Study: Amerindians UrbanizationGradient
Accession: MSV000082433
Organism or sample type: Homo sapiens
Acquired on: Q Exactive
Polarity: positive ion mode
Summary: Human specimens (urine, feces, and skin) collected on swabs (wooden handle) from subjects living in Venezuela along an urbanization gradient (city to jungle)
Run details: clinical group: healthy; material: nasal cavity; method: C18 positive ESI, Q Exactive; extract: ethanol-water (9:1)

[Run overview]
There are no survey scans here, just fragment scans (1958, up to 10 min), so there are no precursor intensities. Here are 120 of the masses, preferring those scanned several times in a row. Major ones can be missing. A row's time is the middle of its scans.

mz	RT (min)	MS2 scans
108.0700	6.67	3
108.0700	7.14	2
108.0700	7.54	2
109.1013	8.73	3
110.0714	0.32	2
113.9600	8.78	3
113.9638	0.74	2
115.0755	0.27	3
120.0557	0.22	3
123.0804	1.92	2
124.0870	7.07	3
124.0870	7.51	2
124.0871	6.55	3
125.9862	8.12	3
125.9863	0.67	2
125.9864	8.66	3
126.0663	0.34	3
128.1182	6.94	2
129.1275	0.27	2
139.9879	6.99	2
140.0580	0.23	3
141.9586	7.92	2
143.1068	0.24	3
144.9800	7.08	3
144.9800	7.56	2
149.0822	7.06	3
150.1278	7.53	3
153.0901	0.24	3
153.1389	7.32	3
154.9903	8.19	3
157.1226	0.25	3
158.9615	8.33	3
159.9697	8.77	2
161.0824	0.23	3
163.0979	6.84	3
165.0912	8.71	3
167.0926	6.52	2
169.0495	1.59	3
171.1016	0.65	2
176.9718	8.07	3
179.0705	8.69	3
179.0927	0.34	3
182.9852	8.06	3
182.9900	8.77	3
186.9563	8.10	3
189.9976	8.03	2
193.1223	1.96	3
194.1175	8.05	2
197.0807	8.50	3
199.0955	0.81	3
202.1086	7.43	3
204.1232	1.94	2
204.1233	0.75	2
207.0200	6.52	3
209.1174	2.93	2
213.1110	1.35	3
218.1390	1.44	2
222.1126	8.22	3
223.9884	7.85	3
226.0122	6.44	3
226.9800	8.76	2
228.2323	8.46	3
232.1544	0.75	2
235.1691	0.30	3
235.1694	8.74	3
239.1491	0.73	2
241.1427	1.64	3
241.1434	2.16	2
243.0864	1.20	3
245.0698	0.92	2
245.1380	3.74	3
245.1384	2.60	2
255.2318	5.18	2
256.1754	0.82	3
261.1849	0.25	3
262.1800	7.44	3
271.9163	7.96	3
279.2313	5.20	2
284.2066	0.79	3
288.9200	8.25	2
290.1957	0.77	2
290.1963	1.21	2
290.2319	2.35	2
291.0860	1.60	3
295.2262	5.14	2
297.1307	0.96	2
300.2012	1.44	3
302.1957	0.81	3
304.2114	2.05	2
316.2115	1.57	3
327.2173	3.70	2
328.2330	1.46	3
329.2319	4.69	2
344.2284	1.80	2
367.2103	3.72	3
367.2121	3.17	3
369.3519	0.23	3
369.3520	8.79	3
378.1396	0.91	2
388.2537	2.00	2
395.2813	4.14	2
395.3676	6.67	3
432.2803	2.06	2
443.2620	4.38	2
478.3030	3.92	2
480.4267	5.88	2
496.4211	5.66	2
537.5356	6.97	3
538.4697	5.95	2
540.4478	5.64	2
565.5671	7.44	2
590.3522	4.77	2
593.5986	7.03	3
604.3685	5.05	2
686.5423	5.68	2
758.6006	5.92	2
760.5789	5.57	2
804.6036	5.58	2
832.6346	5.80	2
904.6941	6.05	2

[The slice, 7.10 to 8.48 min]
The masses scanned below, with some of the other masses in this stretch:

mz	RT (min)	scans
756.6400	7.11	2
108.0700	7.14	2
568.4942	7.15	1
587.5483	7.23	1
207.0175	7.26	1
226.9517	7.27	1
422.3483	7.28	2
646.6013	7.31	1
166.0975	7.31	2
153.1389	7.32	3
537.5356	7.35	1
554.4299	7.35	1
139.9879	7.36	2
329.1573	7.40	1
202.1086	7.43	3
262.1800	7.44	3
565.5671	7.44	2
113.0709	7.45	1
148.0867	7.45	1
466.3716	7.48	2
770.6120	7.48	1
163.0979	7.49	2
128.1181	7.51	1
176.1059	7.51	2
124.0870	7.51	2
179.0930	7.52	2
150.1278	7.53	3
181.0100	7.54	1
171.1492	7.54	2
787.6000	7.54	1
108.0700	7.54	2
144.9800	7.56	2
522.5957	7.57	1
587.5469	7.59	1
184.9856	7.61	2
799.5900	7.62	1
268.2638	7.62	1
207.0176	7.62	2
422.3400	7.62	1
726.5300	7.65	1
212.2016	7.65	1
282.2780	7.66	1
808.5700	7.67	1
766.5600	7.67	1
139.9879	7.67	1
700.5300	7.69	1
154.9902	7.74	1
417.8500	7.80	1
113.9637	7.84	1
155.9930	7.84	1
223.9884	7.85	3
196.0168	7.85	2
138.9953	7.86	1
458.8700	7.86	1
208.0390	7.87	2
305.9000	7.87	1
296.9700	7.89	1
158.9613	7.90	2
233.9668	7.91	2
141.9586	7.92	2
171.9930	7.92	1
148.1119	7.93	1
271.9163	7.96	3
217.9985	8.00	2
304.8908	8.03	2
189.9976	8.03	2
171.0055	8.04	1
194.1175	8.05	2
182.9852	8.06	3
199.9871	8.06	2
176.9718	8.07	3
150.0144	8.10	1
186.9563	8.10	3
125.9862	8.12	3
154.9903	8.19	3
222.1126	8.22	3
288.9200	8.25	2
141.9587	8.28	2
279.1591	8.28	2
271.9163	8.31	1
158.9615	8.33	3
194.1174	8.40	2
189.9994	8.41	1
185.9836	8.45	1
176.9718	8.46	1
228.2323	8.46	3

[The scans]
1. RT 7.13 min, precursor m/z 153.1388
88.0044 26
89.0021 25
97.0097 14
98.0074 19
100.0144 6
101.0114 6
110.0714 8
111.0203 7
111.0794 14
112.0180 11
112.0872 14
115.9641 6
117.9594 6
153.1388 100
Composition C9H17N2+; not identified further. Another ion of the same compound would help confirm this. Some main peaks are unassigned, so the spectrum may be mixed.

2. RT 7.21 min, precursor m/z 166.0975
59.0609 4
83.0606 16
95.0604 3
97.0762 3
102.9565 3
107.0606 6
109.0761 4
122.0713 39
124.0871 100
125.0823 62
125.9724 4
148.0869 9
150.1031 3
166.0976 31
Ion C8H12N3O+, likely [M+H]+ of C8H11N3O; structure open.
Peak assignments: m/z 83.0606 C4H7N2+; m/z 107.0606 C6H7N2+; m/z 109.0761 C6H9N2+; m/z 122.0713 C6H8N3+; m/z 124.0871 C6H10N3+; m/z 148.0869 C8H10N3+; m/z 166.0976 C8H12N3O+ (precursor)
Possible structures for C8H11N3O [M+H]+ (probability): 0.05 N-[(2-methylpyrimidin-4-yl)methyl]acetamide, CC(=O)NCc1ccnc(C)n1; 0.05 CC(=O)Cc1cnc(C)nc1N (in silico); 0.03 Cc1ncc(CCC=O)c(N)n1 (in silico); 0.87 other

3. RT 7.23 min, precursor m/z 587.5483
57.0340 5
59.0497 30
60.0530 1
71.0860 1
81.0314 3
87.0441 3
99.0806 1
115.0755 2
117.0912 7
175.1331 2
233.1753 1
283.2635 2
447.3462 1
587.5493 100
Ion formula probably C36H72N2NaO2+. Another ion of the same compound would help confirm this.
Peak assignments: m/z 57.0340 C3H5O+; m/z 59.0497 C3H7O+; m/z 81.0314 C3H6NaO+; m/z 87.0441 C4H7O2+; m/z 115.0755 C6H11O2+; m/z 117.0912 C6H13O2+; m/z 283.2635 C18H35O2+; m/z 587.5493 C36H72N2NaO2+ (precursor)

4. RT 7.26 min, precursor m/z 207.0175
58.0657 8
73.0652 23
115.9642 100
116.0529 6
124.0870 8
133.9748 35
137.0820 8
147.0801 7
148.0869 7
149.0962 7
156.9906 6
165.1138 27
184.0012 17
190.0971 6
Likely inorganic or metal-containing ion. This scan alone may not settle the call.

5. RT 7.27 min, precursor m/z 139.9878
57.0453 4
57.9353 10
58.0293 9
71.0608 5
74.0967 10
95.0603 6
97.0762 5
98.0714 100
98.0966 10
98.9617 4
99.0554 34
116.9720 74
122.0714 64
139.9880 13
Likely inorganic or metal-containing ion. This scan alone may not settle the call.

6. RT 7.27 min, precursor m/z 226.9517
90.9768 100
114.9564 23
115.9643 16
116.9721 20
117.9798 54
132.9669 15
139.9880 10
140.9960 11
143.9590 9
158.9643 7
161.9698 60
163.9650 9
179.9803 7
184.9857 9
Likely salt cluster ion.

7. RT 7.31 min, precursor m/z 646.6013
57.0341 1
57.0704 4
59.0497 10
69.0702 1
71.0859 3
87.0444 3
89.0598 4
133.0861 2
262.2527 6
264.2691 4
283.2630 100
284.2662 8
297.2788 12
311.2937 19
By mass alone: 59.0497 C3H7O+. Candidate ion formulas, none certain: C38H80NO6+, score 0.11.

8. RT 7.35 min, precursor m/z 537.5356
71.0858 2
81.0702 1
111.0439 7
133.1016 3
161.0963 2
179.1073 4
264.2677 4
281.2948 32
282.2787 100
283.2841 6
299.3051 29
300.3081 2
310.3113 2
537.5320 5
Tentatively N-[2-(hexadecanoylamino)ethyl]hexadecanamide, CCCCCCCCCCCCCCCC(=O)NCCNC(=O)CCCCCCCCCCCCCCC or a related isomer (C34H68N2O2, [M+H]+). Likely class: Fatty Acyls.
Peak assignments: m/z 111.0439 C6H7O2+; m/z 179.1073 C11H15O2+; m/z 264.2677 C18H34N+; m/z 281.2948 C18H37N2+; m/z 282.2787 C18H36NO+; m/z 299.3051 C18H39N2O+; m/z 537.5320 C34H69N2O2+ (precursor)

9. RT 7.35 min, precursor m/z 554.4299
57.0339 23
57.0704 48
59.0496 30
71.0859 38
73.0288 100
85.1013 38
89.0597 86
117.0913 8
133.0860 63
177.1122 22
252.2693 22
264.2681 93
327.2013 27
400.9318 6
Ion formula probably C28H60NO9+. This scan alone may not settle the call.
Peak assignments: m/z 57.0339 C3H5O+; m/z 57.0704 C4H9+; m/z 59.0496 C3H7O+; m/z 71.0859 C5H11+; m/z 73.0288 C3H5O2+; m/z 85.1013 C6H13+; m/z 89.0597 C4H9O2+; m/z 117.0913 C6H13O2+; m/z 133.0860 C6H13O3+; m/z 177.1122 C8H17O4+; m/z 252.2693 C17H34N+; m/z 264.2681 C18H34N+; m/z 327.2013 C14H31O8+

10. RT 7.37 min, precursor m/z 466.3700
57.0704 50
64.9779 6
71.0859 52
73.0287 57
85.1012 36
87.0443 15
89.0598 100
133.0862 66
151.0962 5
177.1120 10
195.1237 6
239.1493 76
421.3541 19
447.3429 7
By mass alone: 133.0862 C6H13O3+, 89.0598 C4H9O2+, 87.0443 C4H7O2+, 85.1012 C6H13+, 73.0287 C3H5O2+, 71.0859 C5H11+, 57.0704 C4H9+.

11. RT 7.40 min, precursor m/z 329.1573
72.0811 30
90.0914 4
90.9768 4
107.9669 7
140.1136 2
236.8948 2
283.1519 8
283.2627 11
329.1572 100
Ion formula probably C14H26NaO7+. Another ion of the same compound would help confirm this.

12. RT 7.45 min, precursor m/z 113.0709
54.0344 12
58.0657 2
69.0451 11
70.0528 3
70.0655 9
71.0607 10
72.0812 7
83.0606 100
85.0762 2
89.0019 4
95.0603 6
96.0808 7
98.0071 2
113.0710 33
Ion C5H9N2O+, likely [M+H]+ of C5H8N2O; structure open.
Peak assignments: m/z 54.0344 C3H4N+; m/z 69.0451 C3H5N2+; m/z 70.0655 C4H8N+; m/z 71.0607 C3H7N2+; m/z 83.0606 C4H7N2+; m/z 95.0603 C5H7N2+; m/z 113.0710 C5H9N2O+ (precursor)

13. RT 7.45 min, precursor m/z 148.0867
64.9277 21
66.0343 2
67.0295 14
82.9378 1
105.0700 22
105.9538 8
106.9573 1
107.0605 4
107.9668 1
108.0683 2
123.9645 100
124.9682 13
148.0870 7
Ion formula probably C8H10N3+. Some main peaks are unassigned, so the spectrum may be mixed.

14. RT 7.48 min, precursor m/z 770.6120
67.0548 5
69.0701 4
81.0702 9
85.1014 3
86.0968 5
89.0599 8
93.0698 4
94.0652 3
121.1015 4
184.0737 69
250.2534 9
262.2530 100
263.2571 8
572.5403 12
By mass alone: 89.0599 C4H9O2+, 81.0702 C6H9+.

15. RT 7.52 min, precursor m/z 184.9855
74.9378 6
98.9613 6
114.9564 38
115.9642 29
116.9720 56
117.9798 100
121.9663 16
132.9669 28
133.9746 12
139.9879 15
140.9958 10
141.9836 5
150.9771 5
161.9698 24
Likely inorganic or metal-containing ion.

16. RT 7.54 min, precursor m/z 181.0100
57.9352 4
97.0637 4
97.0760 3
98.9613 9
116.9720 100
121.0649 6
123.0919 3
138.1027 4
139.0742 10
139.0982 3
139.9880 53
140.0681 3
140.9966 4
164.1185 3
Likely inorganic or metal-containing ion. This scan alone may not settle the call.

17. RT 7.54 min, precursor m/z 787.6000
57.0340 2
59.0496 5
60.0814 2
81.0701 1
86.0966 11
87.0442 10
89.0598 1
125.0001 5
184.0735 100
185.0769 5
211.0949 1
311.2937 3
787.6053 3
Composition C44H85NO8P+; not identified further. Likely class: Glycerophospholipids. The selected precursor is its M+1 isotope peak.

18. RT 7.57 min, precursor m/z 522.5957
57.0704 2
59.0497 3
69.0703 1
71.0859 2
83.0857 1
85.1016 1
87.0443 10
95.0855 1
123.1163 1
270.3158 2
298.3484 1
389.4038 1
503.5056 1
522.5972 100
Ion formula probably C36H76N+. This scan alone may not settle the call.

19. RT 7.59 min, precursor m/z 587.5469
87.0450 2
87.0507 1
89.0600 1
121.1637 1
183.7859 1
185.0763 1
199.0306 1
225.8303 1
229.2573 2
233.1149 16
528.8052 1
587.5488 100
Ion formula probably C36H72N2NaO2+. Another ion of the same compound would help confirm this.

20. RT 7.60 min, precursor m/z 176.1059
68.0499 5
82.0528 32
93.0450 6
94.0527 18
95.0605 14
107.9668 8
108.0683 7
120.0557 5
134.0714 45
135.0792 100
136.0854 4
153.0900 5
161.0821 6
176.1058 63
By mass alone: 134.0714 C7H8N3+.

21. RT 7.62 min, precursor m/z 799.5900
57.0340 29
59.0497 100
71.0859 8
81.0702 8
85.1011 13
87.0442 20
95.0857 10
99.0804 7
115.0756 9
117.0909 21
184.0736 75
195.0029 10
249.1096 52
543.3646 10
By mass alone: 115.0756 C6H11O2+, 95.0857 C7H11+, 87.0442 C4H7O2+, 85.1011 C6H13+, 81.0702 C6H9+, 71.0859 C5H11+, 59.0497 C3H7O+, 57.0340 C3H5O+.

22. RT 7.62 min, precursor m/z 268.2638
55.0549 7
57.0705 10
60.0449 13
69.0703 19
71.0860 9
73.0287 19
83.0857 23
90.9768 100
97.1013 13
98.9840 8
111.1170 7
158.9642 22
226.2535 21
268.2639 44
Ion formula probably C17H34NO+. This scan alone may not settle the call. Some main peaks are unassigned, so the spectrum may be mixed.

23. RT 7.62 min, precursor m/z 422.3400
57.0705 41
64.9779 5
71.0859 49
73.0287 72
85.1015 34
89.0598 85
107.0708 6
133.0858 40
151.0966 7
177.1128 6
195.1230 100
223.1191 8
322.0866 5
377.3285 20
By mass alone: 107.0708 C4H11O3+, 89.0598 C4H9O2+, 85.1015 C6H13+, 73.0287 C3H5O2+, 71.0859 C5H11+, 57.0705 C4H9+.

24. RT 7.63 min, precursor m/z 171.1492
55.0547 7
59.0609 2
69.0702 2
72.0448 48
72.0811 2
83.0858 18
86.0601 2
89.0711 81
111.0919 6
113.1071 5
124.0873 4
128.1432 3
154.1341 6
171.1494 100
Ion C9H19N2O+, likely [M+H]+ of C9H18N2O; structure open.
Peak assignments: m/z 55.0547 C4H7+; m/z 72.0448 C3H6NO+; m/z 83.0858 C6H11+; m/z 89.0711 C3H9N2O+; m/z 111.0919 C6H11N2+; m/z 113.1071 C6H13N2+; m/z 171.1494 C9H19N2O+ (precursor)
Possible structures for C9H18N2O [M+H]+ (probability): 0.28 3-Cyclohexyl-1,1-dimethylurea, CN(C)C(=O)NC1CCCCC1; 0.72 other

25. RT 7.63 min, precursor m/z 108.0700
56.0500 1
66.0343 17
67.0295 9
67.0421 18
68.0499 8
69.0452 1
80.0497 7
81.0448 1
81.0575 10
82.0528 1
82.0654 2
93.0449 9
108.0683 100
By mass alone: 93.0449 C5H5N2+, 81.0448 C4H5N2+, 80.0497 C5H6N+, 68.0499 C4H6N+, 67.0295 C3H3N2+, 66.0343 C4H4N+.

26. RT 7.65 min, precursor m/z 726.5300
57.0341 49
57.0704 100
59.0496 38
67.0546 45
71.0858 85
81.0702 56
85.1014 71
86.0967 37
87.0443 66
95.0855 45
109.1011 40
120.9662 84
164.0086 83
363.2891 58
By mass alone: 109.1011 C8H13+, 95.0855 C7H11+, 87.0443 C4H7O2+, 86.0967 C5H12N+, 85.1014 C6H13+, 81.0702 C6H9+, 71.0858 C5H11+, 67.0546 C5H7+, 59.0496 C3H7O+, 57.0704 C4H9+, 57.0341 C3H5O+.

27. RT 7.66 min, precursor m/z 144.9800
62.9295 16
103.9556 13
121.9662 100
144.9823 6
Likely inorganic or metal-containing ion. This scan alone may not settle the call.

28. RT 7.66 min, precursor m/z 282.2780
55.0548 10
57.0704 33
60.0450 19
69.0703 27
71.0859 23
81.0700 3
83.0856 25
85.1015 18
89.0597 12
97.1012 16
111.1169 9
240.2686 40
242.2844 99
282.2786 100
Ion formula probably C18H36NO+.
Peak assignments: m/z 55.0548 C4H7+; m/z 57.0704 C4H9+; m/z 60.0450 C2H6NO+; m/z 69.0703 C5H9+; m/z 71.0859 C5H11+; m/z 83.0856 C6H11+; m/z 85.1015 C6H13+; m/z 97.1012 C7H13+; m/z 111.1169 C8H15+; m/z 240.2686 C16H34N+; m/z 282.2786 C18H36NO+ (precursor)
Possible structures for C18H37NO2 [M+H-H2O]+ (probability): 0.13 N-[(2S,3R)-3-hydroxyhexadecan-2-yl]acetamide, CCCCCCCCCCCCCC(O)C(C)NC(C)=O; 0.05 N-(16-hydroxyhexadecyl)acetamide, CC(=O)NCCCCCCCCCCCCCCCCO; 0.03 N-(1-hydroxyhexadecan-2-yl)acetamide, CCCCCCCCCCCCCCC(CO)NC(C)=O; 0.79 other

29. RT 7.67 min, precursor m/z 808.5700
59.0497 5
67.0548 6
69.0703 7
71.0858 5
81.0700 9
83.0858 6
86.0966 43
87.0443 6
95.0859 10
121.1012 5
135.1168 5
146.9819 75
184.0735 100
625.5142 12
By mass alone: 135.1168 C10H15+, 95.0859 C7H11+, 87.0443 C4H7O2+, 86.0966 C5H12N+, 83.0858 C6H11+, 81.0700 C6H9+, 71.0858 C5H11+, 69.0703 C5H9+, 67.0548 C5H7+.

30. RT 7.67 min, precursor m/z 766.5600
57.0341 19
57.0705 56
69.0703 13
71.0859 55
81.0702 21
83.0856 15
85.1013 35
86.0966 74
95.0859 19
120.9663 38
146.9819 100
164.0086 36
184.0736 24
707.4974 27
By mass alone: 95.0859 C7H11+, 86.0966 C5H12N+, 85.1013 C6H13+, 83.0856 C6H11+, 81.0702 C6H9+, 71.0859 C5H11+, 69.0703 C5H9+, 57.0705 C4H9+, 57.0341 C3H5O+.

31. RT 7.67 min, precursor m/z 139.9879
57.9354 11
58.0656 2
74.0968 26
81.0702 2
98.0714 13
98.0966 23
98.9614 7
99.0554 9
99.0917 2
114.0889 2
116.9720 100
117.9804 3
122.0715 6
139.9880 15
Likely inorganic or metal-containing ion. This scan alone may not settle the call.

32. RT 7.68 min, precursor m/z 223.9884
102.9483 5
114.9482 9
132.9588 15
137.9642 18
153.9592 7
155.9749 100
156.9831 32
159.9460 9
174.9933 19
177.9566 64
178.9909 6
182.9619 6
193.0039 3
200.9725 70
Likely inorganic or metal-containing ion.

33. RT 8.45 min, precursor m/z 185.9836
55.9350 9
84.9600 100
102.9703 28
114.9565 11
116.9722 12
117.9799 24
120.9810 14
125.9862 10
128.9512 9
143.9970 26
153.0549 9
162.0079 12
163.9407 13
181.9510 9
Likely inorganic or metal-containing ion.

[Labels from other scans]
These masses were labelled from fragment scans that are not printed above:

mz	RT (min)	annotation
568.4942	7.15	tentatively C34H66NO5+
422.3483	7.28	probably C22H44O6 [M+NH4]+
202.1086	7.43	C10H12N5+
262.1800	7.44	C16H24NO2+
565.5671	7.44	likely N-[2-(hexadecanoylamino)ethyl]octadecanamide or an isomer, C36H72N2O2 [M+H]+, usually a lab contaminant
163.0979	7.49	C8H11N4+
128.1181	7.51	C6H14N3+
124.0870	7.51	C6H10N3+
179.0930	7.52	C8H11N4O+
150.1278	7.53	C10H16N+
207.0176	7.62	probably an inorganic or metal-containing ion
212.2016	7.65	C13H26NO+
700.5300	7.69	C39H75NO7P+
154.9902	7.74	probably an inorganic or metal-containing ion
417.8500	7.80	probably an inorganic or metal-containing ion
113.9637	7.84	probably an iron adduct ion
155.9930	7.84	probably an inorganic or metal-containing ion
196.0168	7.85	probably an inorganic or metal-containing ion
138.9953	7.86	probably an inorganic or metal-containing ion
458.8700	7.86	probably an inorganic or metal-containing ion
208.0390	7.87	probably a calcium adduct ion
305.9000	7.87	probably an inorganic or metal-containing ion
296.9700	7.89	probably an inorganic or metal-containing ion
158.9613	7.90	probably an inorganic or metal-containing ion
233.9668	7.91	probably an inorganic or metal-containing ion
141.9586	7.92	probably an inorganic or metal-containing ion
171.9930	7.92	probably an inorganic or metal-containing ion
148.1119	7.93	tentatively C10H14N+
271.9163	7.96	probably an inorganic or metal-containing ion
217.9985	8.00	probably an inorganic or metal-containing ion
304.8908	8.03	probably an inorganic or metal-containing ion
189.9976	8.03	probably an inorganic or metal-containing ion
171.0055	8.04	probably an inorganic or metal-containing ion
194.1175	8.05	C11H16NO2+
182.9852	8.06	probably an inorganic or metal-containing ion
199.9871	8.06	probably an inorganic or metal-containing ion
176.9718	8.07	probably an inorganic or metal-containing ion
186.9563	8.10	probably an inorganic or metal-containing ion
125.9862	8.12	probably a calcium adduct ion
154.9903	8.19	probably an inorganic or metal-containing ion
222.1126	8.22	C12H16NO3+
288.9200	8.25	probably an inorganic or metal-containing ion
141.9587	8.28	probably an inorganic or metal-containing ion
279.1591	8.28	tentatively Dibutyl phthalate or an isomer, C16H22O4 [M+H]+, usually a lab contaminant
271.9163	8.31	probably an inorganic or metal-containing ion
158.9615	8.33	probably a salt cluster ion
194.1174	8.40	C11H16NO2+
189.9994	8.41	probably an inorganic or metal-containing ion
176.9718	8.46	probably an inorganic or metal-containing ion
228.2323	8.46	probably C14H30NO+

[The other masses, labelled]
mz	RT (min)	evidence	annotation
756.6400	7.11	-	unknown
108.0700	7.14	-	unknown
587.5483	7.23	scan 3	tentatively C36H72N2NaO2+
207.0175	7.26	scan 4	probably an inorganic or metal-containing ion
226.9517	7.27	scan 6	probably a salt cluster ion
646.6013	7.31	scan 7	unknown
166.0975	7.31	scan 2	probably C8H11N3O [M+H]+
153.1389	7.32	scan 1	probably C9H17N2+ (the spectrum may be mixed)
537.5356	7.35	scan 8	tentatively N-[2-(hexadecanoylamino)ethyl]hexadecanamide or an isomer, C34H68N2O2 [M+H]+, usually a lab contaminant
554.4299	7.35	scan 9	tentatively C28H60NO9+
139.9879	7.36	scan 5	probably an inorganic or metal-containing ion
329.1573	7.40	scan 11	tentatively C14H26NaO7+
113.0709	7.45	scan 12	probably C5H8N2O [M+H]+
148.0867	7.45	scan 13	tentatively C8H10N3+ (the spectrum may be mixed)
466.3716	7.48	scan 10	unknown
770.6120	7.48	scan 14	unknown
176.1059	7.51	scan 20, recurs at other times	unknown (perhaps background, or a peak's tail)
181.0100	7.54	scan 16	probably an inorganic or metal-containing ion
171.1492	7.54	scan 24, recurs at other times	probably C9H18N2O [M+H]+ (perhaps background, or a peak's tail)
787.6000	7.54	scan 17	perhaps an isotope peak of C44H85NO8P+
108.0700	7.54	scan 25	unknown
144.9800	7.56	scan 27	probably an inorganic or metal-containing ion
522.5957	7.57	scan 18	tentatively C36H76N+
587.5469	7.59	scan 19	tentatively C36H72N2NaO2+
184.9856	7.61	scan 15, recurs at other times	probably an inorganic or metal-containing ion (perhaps background, or a peak's tail)
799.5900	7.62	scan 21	unknown
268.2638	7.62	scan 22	tentatively C17H34NO+ (the spectrum may be mixed)
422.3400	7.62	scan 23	unknown
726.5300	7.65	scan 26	unknown
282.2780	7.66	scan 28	tentatively C18H36NO+
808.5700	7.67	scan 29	unknown
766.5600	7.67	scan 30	unknown
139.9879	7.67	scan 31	probably an inorganic or metal-containing ion
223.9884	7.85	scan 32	probably an inorganic or metal-containing ion
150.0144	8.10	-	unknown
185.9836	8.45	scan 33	probably an inorganic or metal-containing ion